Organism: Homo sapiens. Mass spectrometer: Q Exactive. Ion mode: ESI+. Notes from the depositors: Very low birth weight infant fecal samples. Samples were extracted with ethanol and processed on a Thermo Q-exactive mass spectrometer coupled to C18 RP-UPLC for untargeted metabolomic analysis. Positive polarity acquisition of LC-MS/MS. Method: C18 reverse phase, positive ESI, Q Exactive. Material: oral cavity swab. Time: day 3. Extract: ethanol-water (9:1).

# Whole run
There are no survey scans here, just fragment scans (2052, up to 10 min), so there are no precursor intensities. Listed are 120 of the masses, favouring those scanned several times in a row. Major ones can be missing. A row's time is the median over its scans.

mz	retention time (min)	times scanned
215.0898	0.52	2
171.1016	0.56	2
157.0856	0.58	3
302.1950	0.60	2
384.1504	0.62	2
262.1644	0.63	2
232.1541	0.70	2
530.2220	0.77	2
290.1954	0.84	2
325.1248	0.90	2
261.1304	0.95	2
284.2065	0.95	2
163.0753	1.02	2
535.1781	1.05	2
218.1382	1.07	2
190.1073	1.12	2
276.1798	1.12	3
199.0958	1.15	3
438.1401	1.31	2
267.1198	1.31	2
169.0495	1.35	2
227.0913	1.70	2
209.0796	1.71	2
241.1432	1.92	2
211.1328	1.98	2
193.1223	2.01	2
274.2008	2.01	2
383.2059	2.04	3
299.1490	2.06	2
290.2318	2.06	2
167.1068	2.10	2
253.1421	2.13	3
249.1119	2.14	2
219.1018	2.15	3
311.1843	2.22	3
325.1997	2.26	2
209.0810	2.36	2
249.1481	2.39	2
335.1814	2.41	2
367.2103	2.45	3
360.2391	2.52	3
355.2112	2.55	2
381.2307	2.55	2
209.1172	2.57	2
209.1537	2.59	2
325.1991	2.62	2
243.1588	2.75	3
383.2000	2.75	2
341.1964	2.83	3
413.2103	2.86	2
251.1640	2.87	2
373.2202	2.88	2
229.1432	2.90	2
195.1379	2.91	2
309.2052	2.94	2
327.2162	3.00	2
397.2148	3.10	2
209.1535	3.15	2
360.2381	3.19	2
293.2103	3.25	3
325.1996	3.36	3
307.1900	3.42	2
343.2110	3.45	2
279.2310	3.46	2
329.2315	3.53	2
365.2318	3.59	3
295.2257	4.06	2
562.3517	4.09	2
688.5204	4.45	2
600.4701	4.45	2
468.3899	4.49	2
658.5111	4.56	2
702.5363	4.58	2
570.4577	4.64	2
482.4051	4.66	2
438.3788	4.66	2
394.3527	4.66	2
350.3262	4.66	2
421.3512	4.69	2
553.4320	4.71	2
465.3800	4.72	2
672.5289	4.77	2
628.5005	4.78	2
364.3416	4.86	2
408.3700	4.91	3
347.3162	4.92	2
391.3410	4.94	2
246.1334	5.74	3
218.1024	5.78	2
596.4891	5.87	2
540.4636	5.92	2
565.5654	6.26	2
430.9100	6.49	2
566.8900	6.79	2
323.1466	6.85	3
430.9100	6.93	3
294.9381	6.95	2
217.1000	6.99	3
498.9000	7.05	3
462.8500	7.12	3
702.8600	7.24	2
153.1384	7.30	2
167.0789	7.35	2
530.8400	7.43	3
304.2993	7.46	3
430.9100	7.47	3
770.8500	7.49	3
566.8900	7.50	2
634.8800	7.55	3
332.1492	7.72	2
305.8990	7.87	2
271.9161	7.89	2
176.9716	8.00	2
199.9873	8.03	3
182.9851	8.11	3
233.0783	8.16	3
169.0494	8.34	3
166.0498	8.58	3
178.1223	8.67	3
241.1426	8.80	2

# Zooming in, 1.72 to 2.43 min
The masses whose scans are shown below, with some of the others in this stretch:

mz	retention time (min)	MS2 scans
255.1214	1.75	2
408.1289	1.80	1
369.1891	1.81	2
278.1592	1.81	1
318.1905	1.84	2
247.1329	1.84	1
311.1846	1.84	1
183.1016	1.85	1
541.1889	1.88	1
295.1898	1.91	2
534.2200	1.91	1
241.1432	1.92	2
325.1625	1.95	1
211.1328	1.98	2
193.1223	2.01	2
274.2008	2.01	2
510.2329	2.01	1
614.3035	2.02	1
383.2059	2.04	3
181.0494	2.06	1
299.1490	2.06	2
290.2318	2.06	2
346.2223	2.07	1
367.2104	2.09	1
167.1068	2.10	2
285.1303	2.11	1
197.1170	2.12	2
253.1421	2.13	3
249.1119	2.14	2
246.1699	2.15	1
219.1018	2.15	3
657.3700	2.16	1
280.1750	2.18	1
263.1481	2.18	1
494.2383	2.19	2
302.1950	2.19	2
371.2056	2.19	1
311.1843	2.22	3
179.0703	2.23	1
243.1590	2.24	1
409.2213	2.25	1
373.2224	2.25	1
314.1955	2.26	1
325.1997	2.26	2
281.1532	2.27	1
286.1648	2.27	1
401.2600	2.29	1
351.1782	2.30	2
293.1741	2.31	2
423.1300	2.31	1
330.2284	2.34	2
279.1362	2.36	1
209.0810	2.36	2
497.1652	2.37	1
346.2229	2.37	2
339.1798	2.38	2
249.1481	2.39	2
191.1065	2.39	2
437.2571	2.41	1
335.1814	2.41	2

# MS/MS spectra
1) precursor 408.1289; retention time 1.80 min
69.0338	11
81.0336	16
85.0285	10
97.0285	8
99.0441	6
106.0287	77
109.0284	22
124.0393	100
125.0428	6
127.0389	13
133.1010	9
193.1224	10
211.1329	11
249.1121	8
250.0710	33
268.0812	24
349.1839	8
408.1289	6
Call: C19H22NO9+; most likely C19H21NO9 as [M+H]+. No structure assigned. Likely class: Organooxygen compounds.
Candidates for C19H21NO9 [M+H]+, with the chance of each:
  0.10 COc1cc(O)ccc1OC1OC(COC(=O)c2cccnc2)C(O)C(O)C1O (in silico)
  0.04 COc1cc(OC2OC(COC(=O)c3cccnc3)C(O)C(O)C2O)ccc1O (in silico)
  0.86 something else
Fragment ions:
  408.1289 C19H22NO9+ precursor
  268.0812 C12H14NO6+
  250.0710 C12H12NO5+
  249.1121 C14H17O4+
  193.1224 C12H17O2+
  127.0389 C6H7O3+
  124.0393 C6H6NO2+
  109.0284 C6H5O2+
  106.0287 C6H4NO+
  99.0441 C5H7O2+
  97.0285 C5H5O2+
  85.0285 C4H5O2+
  81.0336 C5H5O+
  69.0338 C4H5O+

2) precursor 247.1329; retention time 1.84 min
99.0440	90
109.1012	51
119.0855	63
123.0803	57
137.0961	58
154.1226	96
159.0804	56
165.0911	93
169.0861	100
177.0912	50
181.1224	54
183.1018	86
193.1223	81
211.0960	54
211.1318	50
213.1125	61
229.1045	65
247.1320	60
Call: Ion formula C15H19O3+; adduct and structure open.
Fragment ions:
  247.1320 C15H19O3+ precursor
  193.1223 C12H17O2+ loss of C3H2O
  183.1018 C10H15O3+ loss of C5H4
  181.1224 C11H17O2+ loss of C4H2O
  177.0912 C11H13O2+ loss of C4H6O
  169.0861 C9H13O3+ loss of C6H6
  165.0911 C10H13O2+ loss of C5H6O
  159.0804 C11H11O+ loss of C4H8O2
  137.0961 C9H13O+
  119.0855 C9H11+
  109.1012 C8H13+
  99.0440 C5H7O2+

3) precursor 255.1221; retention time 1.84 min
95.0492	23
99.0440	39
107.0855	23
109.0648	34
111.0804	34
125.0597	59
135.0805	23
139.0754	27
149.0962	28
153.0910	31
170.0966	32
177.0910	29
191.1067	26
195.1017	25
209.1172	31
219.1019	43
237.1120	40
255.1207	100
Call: C13H19O5+; most likely C13H18O5 as [M+H]+. No structure assigned. A better scan would help confirm this.
Candidates for C13H18O5 [M+H]+, with the chance of each:
  0.04 CC12CCC3CCCC4CC(=O)OC(O1)C34OO2
  0.04 O=C(O)CC1CCC2OCC34CCC2(CC3O4)O1
  0.04 4-methyl-5-carboxyethyl-2-furanpentanoic acid, Cc1cc(CCCCC(=O)O)oc1CCC(=O)O
  0.88 something else
Fragment ions:
  255.1207 C13H19O5+ precursor
  237.1120 C13H17O4+ loss of H2O
  219.1019 C13H15O3+ loss of 2 H2O
  209.1172 C12H17O3+ loss of CH2O2
  195.1017 C11H15O3+ loss of C2H4O2
  191.1067 C12H15O2+ loss of CH2O2 + H2O
  177.0910 C11H13O2+ loss of C2H6O3
  153.0910 C9H13O2+
  139.0754 C8H11O2+
  125.0597 C7H9O2+
  111.0804 C7H11O+
  109.0648 C7H9O+
  107.0855 C8H11+
  99.0440 C5H7O2+
  95.0492 C6H7O+

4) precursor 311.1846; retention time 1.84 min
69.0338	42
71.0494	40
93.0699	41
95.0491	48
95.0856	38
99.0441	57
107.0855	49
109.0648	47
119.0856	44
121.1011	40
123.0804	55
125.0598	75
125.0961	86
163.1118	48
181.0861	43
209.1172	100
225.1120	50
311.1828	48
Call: Tentative composition C15H28NaO5+. Another ion of the same compound would help confirm this.
Fragment ions:
  311.1828 C15H28NaO5+ precursor
  209.1172 C12H17O3+
  163.1118 C11H15O+
  125.0598 C7H9O2+
  119.0856 C9H11+
  109.0648 C7H9O+
  107.0855 C8H11+
  99.0441 C5H7O2+
  95.0856 C7H11+
  95.0491 C6H7O+
  93.0699 C7H9+
  71.0494 C4H7O+
  69.0338 C4H5O+

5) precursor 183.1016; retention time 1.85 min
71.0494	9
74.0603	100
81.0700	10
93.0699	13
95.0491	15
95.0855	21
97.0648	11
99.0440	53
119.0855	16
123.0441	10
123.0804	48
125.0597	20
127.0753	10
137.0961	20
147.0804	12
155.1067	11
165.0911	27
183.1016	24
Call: C10H15O3+; most likely C10H14O3 as [M+H]+. No structure assigned.
Fragment ions:
  183.1016 C10H15O3+ precursor
  165.0911 C10H13O2+ loss of H2O
  155.1067 C9H15O2+ loss of CO
  147.0804 C10H11O+ loss of 2 H2O
  137.0961 C9H13O+ loss of CH2O2
  127.0753 C7H11O2+ loss of C3H4O
  125.0597 C7H9O2+ loss of C3H6O
  123.0441 C7H7O2+ loss of C3H8O
  119.0855 C9H11+ loss of CH2O2 + H2O
  99.0440 C5H7O2+ loss of C5H8O
  97.0648 C6H9O+ loss of C4H6O2
  95.0855 C7H11+ loss of C3H4O3
  95.0491 C6H7O+ loss of C4H8O2
  93.0699 C7H9+ loss of C3H6O3
  81.0700 C6H9+
  71.0494 C4H7O+

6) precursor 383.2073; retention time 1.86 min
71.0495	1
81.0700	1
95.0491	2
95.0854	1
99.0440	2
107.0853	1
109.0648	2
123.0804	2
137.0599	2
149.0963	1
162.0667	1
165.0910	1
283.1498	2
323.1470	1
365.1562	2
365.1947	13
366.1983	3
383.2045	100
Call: Precursor loses H2O to 365.1947. Ranked ion formulas (unconfirmed): C20H31O7+, score 0.75; C21H27N4O3+, score 0.24. If C20H31O7+: assigned product ions: 365.1947 C20H29O6+, 323.1470 C17H23O6+, 165.0910 C10H13O2+, 137.0599 C8H9O2+, 109.0648 C7H9O+, 107.0853 C8H11+, 99.0440 C5H7O2+, 95.0854 C7H11+, 95.0491 C6H7O+, 81.0700 C6H9+, 71.0495 C4H7O+. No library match.

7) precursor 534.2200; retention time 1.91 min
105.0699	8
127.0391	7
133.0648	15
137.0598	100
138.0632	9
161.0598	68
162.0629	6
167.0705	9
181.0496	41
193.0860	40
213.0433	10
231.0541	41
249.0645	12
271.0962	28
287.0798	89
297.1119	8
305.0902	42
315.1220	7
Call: Ion formula C23H36NO13+; adduct and structure open.
Fragment ions:
  271.0962 C16H15O4+
  193.0860 C11H13O3+
  181.0496 C9H9O4+
  167.0705 C9H11O3+
  161.0598 C10H9O2+
  137.0598 C8H9O2+
  133.0648 C9H9O+
  127.0391 C6H7O3+
  105.0699 C8H9+

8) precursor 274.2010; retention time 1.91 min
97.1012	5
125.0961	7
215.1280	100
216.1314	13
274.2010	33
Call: C14H28NO4+; most likely C14H28NO4 as [M]+. No structure assigned.
Candidates for C14H28NO4 [M]+, with the chance of each:
  0.11 2-(8-carboxyoctanoyloxy)ethyl-trimethylazanium, C[N+](C)(C)CCOC(=O)CCCCCCCC(=O)O (in silico)
  0.89 something else
Fragment ions:
  274.2010 C14H28NO4+ precursor
  215.1280 C11H19O4+ loss of C3H9N
  97.1012 C7H13+

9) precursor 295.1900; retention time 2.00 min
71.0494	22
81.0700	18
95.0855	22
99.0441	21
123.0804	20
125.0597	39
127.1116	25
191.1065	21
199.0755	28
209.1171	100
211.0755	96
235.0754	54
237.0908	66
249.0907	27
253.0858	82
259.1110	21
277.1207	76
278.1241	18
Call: Tentative composition C17H27O4+.
Fragment ions:
  209.1171 C12H17O3+ loss of C5H10O
  191.1065 C12H15O2+
  127.1116 C8H15O+
  125.0597 C7H9O2+
  99.0441 C5H7O2+
  95.0855 C7H11+
  81.0700 C6H9+
  71.0494 C4H7O+

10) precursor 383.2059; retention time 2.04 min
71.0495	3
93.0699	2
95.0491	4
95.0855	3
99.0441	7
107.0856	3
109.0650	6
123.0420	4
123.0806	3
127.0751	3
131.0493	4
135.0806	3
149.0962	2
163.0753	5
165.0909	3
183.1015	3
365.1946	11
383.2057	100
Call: Precursor loses H2O to 365.1946. Ranked ion formulas (unconfirmed): C20H31O7+, score 0.89. If C20H31O7+: fragment formulas: 365.1946 C20H29O6+, 183.1015 C10H15O3+, 165.0909 C10H13O2+, 163.0753 C10H11O2+, 131.0493 C9H7O+, 127.0751 C7H11O2+, 109.0650 C7H9O+, 107.0856 C8H11+, 99.0441 C5H7O2+, 95.0855 C7H11+, 95.0491 C6H7O+, 93.0699 C7H9+, 71.0495 C4H7O+. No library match.

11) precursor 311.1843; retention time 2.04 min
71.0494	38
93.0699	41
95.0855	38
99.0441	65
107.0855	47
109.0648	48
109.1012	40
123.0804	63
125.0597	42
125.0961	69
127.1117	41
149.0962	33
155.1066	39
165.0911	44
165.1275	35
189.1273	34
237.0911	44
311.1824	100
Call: Tentative composition C17H27O5+.
Fragment ions:
  311.1824 C17H27O5+ precursor
  189.1273 C13H17O+
  165.1275 C11H17O+
  165.0911 C10H13O2+
  155.1066 C9H15O2+
  127.1117 C8H15O+
  125.0597 C7H9O2+
  109.1012 C8H13+
  109.0648 C7H9O+
  107.0855 C8H11+
  99.0441 C5H7O2+
  95.0855 C7H11+
  93.0699 C7H9+
  71.0494 C4H7O+

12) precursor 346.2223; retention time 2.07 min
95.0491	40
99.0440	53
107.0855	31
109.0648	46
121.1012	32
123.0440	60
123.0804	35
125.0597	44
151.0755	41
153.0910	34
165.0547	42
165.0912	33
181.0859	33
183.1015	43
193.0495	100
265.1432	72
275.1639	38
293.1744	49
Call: C17H32NO6+; most likely C17H28O6 as [M+NH4]+. No structure assigned.
Fragment ions:
  293.1744 C17H25O4+ loss of 2 H2O + NH3
  275.1639 C17H23O3+
  265.1432 C15H21O4+
  183.1015 C10H15O3+
  181.0859 C10H13O3+
  165.0912 C10H13O2+
  165.0547 C9H9O3+
  153.0910 C9H13O2+
  151.0755 C9H11O2+
  125.0597 C7H9O2+
  123.0440 C7H7O2+
  109.0648 C7H9O+
  107.0855 C8H11+
  99.0440 C5H7O2+
  95.0491 C6H7O+

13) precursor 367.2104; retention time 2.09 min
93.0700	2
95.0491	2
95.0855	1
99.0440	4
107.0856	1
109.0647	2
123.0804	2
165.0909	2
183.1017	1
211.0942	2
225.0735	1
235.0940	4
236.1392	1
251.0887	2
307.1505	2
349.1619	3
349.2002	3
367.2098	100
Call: C18H32NaO6+; most likely C18H32O6 as [M+Na]+. No structure assigned.
Fragment ions:
  367.2098 C18H32NaO6+ precursor
  349.2002 C18H30NaO5+ loss of H2O
  307.1505 C15H24NaO5+ loss of C3H8O
  251.0887 C11H16NaO5+
  235.0940 C11H16NaO4+
  225.0735 C9H14NaO5+
  211.0942 C9H16NaO4+
  183.1017 C10H15O3+
  165.0909 C10H13O2+
  109.0647 C7H9O+
  107.0856 C8H11+
  99.0440 C5H7O2+
  95.0855 C7H11+
  95.0491 C6H7O+
  93.0700 C7H9+

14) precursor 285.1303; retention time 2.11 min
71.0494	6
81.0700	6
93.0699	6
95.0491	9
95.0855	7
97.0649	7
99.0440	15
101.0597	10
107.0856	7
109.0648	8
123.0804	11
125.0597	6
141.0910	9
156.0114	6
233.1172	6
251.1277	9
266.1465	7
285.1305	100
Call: Ion formula C14H21O6+; adduct and structure open. Another ion of the same compound would help confirm this.
Fragment ions:
  285.1305 C14H21O6+ precursor
  141.0910 C8H13O2+
  125.0597 C7H9O2+
  109.0648 C7H9O+
  107.0856 C8H11+
  101.0597 C5H9O2+
  99.0440 C5H7O2+
  97.0649 C6H9O+
  95.0855 C7H11+
  95.0491 C6H7O+
  93.0699 C7H9+
  81.0700 C6H9+
  71.0494 C4H7O+

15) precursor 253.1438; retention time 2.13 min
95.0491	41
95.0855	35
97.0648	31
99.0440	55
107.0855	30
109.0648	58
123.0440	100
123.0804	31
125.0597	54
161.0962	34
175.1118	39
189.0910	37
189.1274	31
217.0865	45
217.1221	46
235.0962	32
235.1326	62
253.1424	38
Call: Ion formula C14H21O4+; adduct and structure open. A better scan would help confirm this.
Fragment ions:
  253.1424 C14H21O4+ precursor
  235.1326 C14H19O3+ loss of H2O
  217.1221 C14H17O2+ loss of 2 H2O
  189.1274 C13H17O+ loss of CH2O2 + H2O
  189.0910 C12H13O2+
  175.1118 C12H15O+ loss of C2H6O3
  161.0962 C11H13O+ loss of C3H8O3
  125.0597 C7H9O2+
  123.0440 C7H7O2+
  109.0648 C7H9O+
  107.0855 C8H11+
  99.0440 C5H7O2+
  97.0648 C6H9O+
  95.0855 C7H11+
  95.0491 C6H7O+

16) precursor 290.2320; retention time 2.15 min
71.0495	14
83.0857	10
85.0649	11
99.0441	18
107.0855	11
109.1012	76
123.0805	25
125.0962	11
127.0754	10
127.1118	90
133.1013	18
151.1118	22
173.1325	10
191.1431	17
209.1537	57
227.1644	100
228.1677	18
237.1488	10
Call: C15H32NO4+; most likely C15H28O4 as [M+NH4]+. No structure assigned.
Fragment ions:
  227.1644 C13H23O3+
  209.1537 C13H21O2+
  191.1431 C13H19O+
  173.1325 C13H17+
  151.1118 C10H15O+
  127.1118 C8H15O+
  127.0754 C7H11O2+
  109.1012 C8H13+
  107.0855 C8H11+
  99.0441 C5H7O2+
  85.0649 C5H9O+
  83.0857 C6H11+
  71.0495 C4H7O+

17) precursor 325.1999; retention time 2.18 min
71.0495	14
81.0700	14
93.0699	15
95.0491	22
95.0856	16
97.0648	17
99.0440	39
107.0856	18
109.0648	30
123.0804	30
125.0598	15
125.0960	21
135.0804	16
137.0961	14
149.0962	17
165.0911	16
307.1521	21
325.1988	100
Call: C18H29O5+; most likely C18H28O5 as [M+H]+. No structure assigned. A better scan would help confirm this.
Fragment ions:
  325.1988 C18H29O5+ precursor
  165.0911 C10H13O2+
  137.0961 C9H13O+
  125.0598 C7H9O2+
  109.0648 C7H9O+
  107.0856 C8H11+
  99.0440 C5H7O2+
  97.0648 C6H9O+
  95.0856 C7H11+
  95.0491 C6H7O+
  93.0699 C7H9+
  81.0700 C6H9+
  71.0495 C4H7O+

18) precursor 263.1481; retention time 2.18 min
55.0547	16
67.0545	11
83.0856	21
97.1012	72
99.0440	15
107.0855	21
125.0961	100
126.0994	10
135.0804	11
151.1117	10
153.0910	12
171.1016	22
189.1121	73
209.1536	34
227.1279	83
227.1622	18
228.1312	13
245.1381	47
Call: Tentative: MG 9:1;O2 (C12H22O6, [M+H]+). Belongs to monoacylglycerol.
Fragment ions:
  245.1381 C12H21O5+ loss of H2O
  227.1279 C12H19O4+ loss of 2 H2O
  189.1121 C9H17O4+ loss of C3H6O2
  171.1016 C9H15O3+ loss of C3H8O3
  153.0910 C9H13O2+
  107.0855 C8H11+
  97.1012 C7H13+
  83.0856 C6H11+
  67.0545 C5H7+
  55.0547 C4H7+

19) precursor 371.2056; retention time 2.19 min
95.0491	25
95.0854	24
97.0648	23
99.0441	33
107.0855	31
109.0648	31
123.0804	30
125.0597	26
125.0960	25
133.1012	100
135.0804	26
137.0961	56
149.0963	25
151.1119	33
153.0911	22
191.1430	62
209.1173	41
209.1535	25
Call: Ion formula C19H31O7+; adduct and structure open.
Fragment ions:
  209.1535 C13H21O2+
  209.1173 C12H17O3+
  191.1430 C13H19O+
  153.0911 C9H13O2+
  151.1119 C10H15O+
  137.0961 C9H13O+
  125.0597 C7H9O2+
  109.0648 C7H9O+
  107.0855 C8H11+
  99.0441 C5H7O2+
  97.0648 C6H9O+
  95.0854 C7H11+
  95.0491 C6H7O+

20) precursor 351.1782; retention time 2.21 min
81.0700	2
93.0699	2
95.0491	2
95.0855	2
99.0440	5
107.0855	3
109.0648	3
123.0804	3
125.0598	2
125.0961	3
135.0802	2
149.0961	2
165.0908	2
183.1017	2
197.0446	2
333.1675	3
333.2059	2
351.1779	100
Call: Tentative composition C17H28NaO6+. A better scan would help confirm this.
Fragment ions:
  351.1779 C17H28NaO6+ precursor
  333.1675 C17H26NaO5+ loss of H2O
  197.0446 C9H9O5+
  183.1017 C10H15O3+
  165.0908 C10H13O2+
  125.0598 C7H9O2+
  109.0648 C7H9O+
  107.0855 C8H11+
  99.0440 C5H7O2+
  95.0855 C7H11+
  95.0491 C6H7O+
  93.0699 C7H9+
  81.0700 C6H9+

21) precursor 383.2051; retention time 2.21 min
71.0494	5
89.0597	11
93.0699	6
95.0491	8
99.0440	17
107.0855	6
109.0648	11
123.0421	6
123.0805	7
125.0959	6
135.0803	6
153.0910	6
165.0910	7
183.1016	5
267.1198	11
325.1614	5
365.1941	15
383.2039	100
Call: Precursor loses H2O to 365.1941. Small ions: 107.0855 C8H11+, 93.0699 C7H9+, 89.0597 C4H9O2+. Ranked ion formulas (unconfirmed): C18H32NaO7+, score 0.35. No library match.

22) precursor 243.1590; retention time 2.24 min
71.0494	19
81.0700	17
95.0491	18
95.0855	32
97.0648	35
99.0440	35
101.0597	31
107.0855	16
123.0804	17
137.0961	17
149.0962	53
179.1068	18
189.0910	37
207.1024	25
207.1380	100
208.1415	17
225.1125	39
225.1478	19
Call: C13H23O4+; most likely C13H22O4 as [M+H]+. No structure assigned.
Fragment ions:
  225.1478 C13H21O3+ loss of H2O
  207.1380 C13H19O2+ loss of 2 H2O
  179.1068 C11H15O2+
  137.0961 C9H13O+
  107.0855 C8H11+
  101.0597 C5H9O2+
  99.0440 C5H7O2+
  97.0648 C6H9O+
  95.0855 C7H11+
  95.0491 C6H7O+
  81.0700 C6H9+
  71.0494 C4H7O+

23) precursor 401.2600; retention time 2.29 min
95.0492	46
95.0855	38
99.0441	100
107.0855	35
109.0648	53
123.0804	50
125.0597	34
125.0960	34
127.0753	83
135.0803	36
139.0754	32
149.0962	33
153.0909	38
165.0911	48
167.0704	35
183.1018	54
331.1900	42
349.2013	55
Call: Small ions: 107.0855 C8H11+, 95.0855 C7H11+. No confident formula. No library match.

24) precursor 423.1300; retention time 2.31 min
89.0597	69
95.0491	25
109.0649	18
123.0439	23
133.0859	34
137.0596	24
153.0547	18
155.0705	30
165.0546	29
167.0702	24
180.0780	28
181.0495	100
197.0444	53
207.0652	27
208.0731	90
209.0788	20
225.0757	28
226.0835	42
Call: C20H23O10+; most likely C20H22O10 as [M+H]+. No structure assigned.
Candidates for C20H22O10 [M+H]+, with the chance of each:
  0.47 COc1cc(C(=O)C(CO)Oc2c(OC)cc(C(=O)O)cc2OC)cc(OC)c1O
  0.53 something else
Fragment ions:
  225.0757 C11H13O5+
  207.0652 C11H11O4+
  197.0444 C9H9O5+
  181.0495 C9H9O4+
  167.0702 C9H11O3+
  165.0546 C9H9O3+
  155.0705 C8H11O3+
  153.0547 C8H9O3+
  137.0596 C8H9O2+
  123.0439 C7H7O2+
  109.0649 C7H9O+
  95.0491 C6H7O+
  89.0597 C4H9O2+

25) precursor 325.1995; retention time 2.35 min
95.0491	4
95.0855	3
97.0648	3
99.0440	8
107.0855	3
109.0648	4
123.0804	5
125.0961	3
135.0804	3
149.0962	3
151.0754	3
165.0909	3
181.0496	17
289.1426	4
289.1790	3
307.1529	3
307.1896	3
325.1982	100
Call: Ion formula C18H29O5+; adduct and structure open. A better scan would help confirm this.
Fragment ions:
  325.1982 C18H29O5+ precursor
  307.1896 C18H27O4+ loss of H2O
  289.1790 C18H25O3+ loss of 2 H2O
  181.0496 C9H9O4+
  165.0909 C10H13O2+
  151.0754 C9H11O2+
  109.0648 C7H9O+
  107.0855 C8H11+
  99.0440 C5H7O2+
  97.0648 C6H9O+
  95.0855 C7H11+
  95.0491 C6H7O+

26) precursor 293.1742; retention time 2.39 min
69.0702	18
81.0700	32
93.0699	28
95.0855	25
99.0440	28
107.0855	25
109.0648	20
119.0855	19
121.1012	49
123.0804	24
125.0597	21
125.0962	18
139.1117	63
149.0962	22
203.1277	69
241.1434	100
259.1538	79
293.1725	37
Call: Ion formula C17H25O4+; adduct and structure open. A better scan would help confirm this.
Fragment ions:
  293.1725 C17H25O4+ precursor
  241.1434 C13H21O4+ loss of C4H4
  203.1277 C10H19O4+ loss of C7H6
  139.1117 C9H15O+
  125.0597 C7H9O2+
  119.0855 C9H11+
  109.0648 C7H9O+
  107.0855 C8H11+
  99.0440 C5H7O2+
  95.0855 C7H11+
  93.0699 C7H9+
  81.0700 C6H9+
  69.0702 C5H9+

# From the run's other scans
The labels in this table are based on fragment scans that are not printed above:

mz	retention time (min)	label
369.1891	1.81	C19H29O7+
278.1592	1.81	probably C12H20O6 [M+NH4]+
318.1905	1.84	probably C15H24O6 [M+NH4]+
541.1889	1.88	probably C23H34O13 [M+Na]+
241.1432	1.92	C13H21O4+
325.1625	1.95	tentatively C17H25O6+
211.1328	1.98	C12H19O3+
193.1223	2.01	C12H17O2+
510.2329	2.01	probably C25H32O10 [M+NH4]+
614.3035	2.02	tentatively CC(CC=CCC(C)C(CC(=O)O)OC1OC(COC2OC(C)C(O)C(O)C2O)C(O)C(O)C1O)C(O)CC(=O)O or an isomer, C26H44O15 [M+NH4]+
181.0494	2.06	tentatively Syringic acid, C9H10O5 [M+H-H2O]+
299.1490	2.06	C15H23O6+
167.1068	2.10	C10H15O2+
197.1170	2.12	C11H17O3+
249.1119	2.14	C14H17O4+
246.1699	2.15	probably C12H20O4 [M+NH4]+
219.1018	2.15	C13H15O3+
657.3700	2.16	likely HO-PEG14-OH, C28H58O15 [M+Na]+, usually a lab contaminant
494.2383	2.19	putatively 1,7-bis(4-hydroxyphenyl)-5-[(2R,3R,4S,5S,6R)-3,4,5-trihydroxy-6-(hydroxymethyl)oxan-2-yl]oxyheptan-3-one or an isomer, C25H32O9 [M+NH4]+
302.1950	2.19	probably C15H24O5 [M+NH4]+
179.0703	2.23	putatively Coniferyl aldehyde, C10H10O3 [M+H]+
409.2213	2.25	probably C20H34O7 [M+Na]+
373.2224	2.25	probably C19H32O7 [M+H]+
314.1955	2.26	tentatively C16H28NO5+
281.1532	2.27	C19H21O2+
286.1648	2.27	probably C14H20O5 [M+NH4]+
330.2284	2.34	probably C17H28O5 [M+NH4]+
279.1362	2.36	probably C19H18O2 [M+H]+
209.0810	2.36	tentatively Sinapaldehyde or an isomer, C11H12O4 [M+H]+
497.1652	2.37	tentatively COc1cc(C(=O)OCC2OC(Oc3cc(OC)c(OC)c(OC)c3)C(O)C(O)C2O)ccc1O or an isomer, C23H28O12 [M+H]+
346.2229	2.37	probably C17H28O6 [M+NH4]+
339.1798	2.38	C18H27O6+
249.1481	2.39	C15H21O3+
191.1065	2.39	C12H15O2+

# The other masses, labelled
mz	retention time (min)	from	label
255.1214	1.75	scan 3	probably C13H18O5 [M+H]+
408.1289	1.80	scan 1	probably C19H21NO9 [M+H]+
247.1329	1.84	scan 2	C15H19O3+
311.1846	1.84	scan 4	tentatively C15H28NaO5+
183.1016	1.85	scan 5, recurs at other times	probably C10H14O3 [M+H]+ (perhaps background, or a peak's tail)
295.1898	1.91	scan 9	tentatively C17H27O4+
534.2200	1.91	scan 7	C23H36NO13+
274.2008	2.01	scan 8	probably C14H28NO4 [M]+
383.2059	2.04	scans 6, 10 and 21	not assigned
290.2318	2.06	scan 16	probably C15H28O4 [M+NH4]+
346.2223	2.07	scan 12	probably C17H28O6 [M+NH4]+
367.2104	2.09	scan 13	probably C18H32O6 [M+Na]+
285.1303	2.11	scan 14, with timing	probably C14H21O6+, though it may just be [M+Na]+ of the molecule that gives 263.1481 (tentatively MG 9:1;O2 or an isomer)
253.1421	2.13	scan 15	probably C14H21O4+
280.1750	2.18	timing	probably [M+NH4]+ of the molecule that gives 263.1481 (tentatively MG 9:1;O2 or an isomer)
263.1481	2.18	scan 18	tentatively MG 9:1;O2 or an isomer, C12H22O6 [M+H]+
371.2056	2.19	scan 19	C19H31O7+
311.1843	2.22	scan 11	tentatively C17H27O5+
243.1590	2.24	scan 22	probably C13H22O4 [M+H]+
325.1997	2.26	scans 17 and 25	probably C18H28O5 [M+H]+
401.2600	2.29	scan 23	not assigned
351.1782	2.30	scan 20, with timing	probably [M+Na]+ of the molecule that gives 346.2229 (C17H28O6)
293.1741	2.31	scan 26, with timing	probably [M+H-2H2O]+ of the molecule that gives 346.2229 (C17H28O6)
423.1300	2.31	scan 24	probably C20H22O10 [M+H]+
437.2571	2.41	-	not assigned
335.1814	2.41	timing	probably [M+Na]+ of the molecule that gives 330.2284 (C17H28O5)

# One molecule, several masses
- At 2.18 min, 2 masses probably come from one molecule, tentatively MG 9:1;O2 or an isomer (C12H22O6): 263.1481 [M+H]+ and 280.1750 [M+NH4]+.
- At 2.34 min, 2 masses probably come from one molecule, C17H28O5: 330.2284 [M+NH4]+ and 335.1814 [M+Na]+.
- At 2.37 min, 3 masses probably come from one molecule, C17H28O6: 346.2229 [M+NH4]+, 351.1782 [M+Na]+ and 293.1741 [M+H-2H2O]+.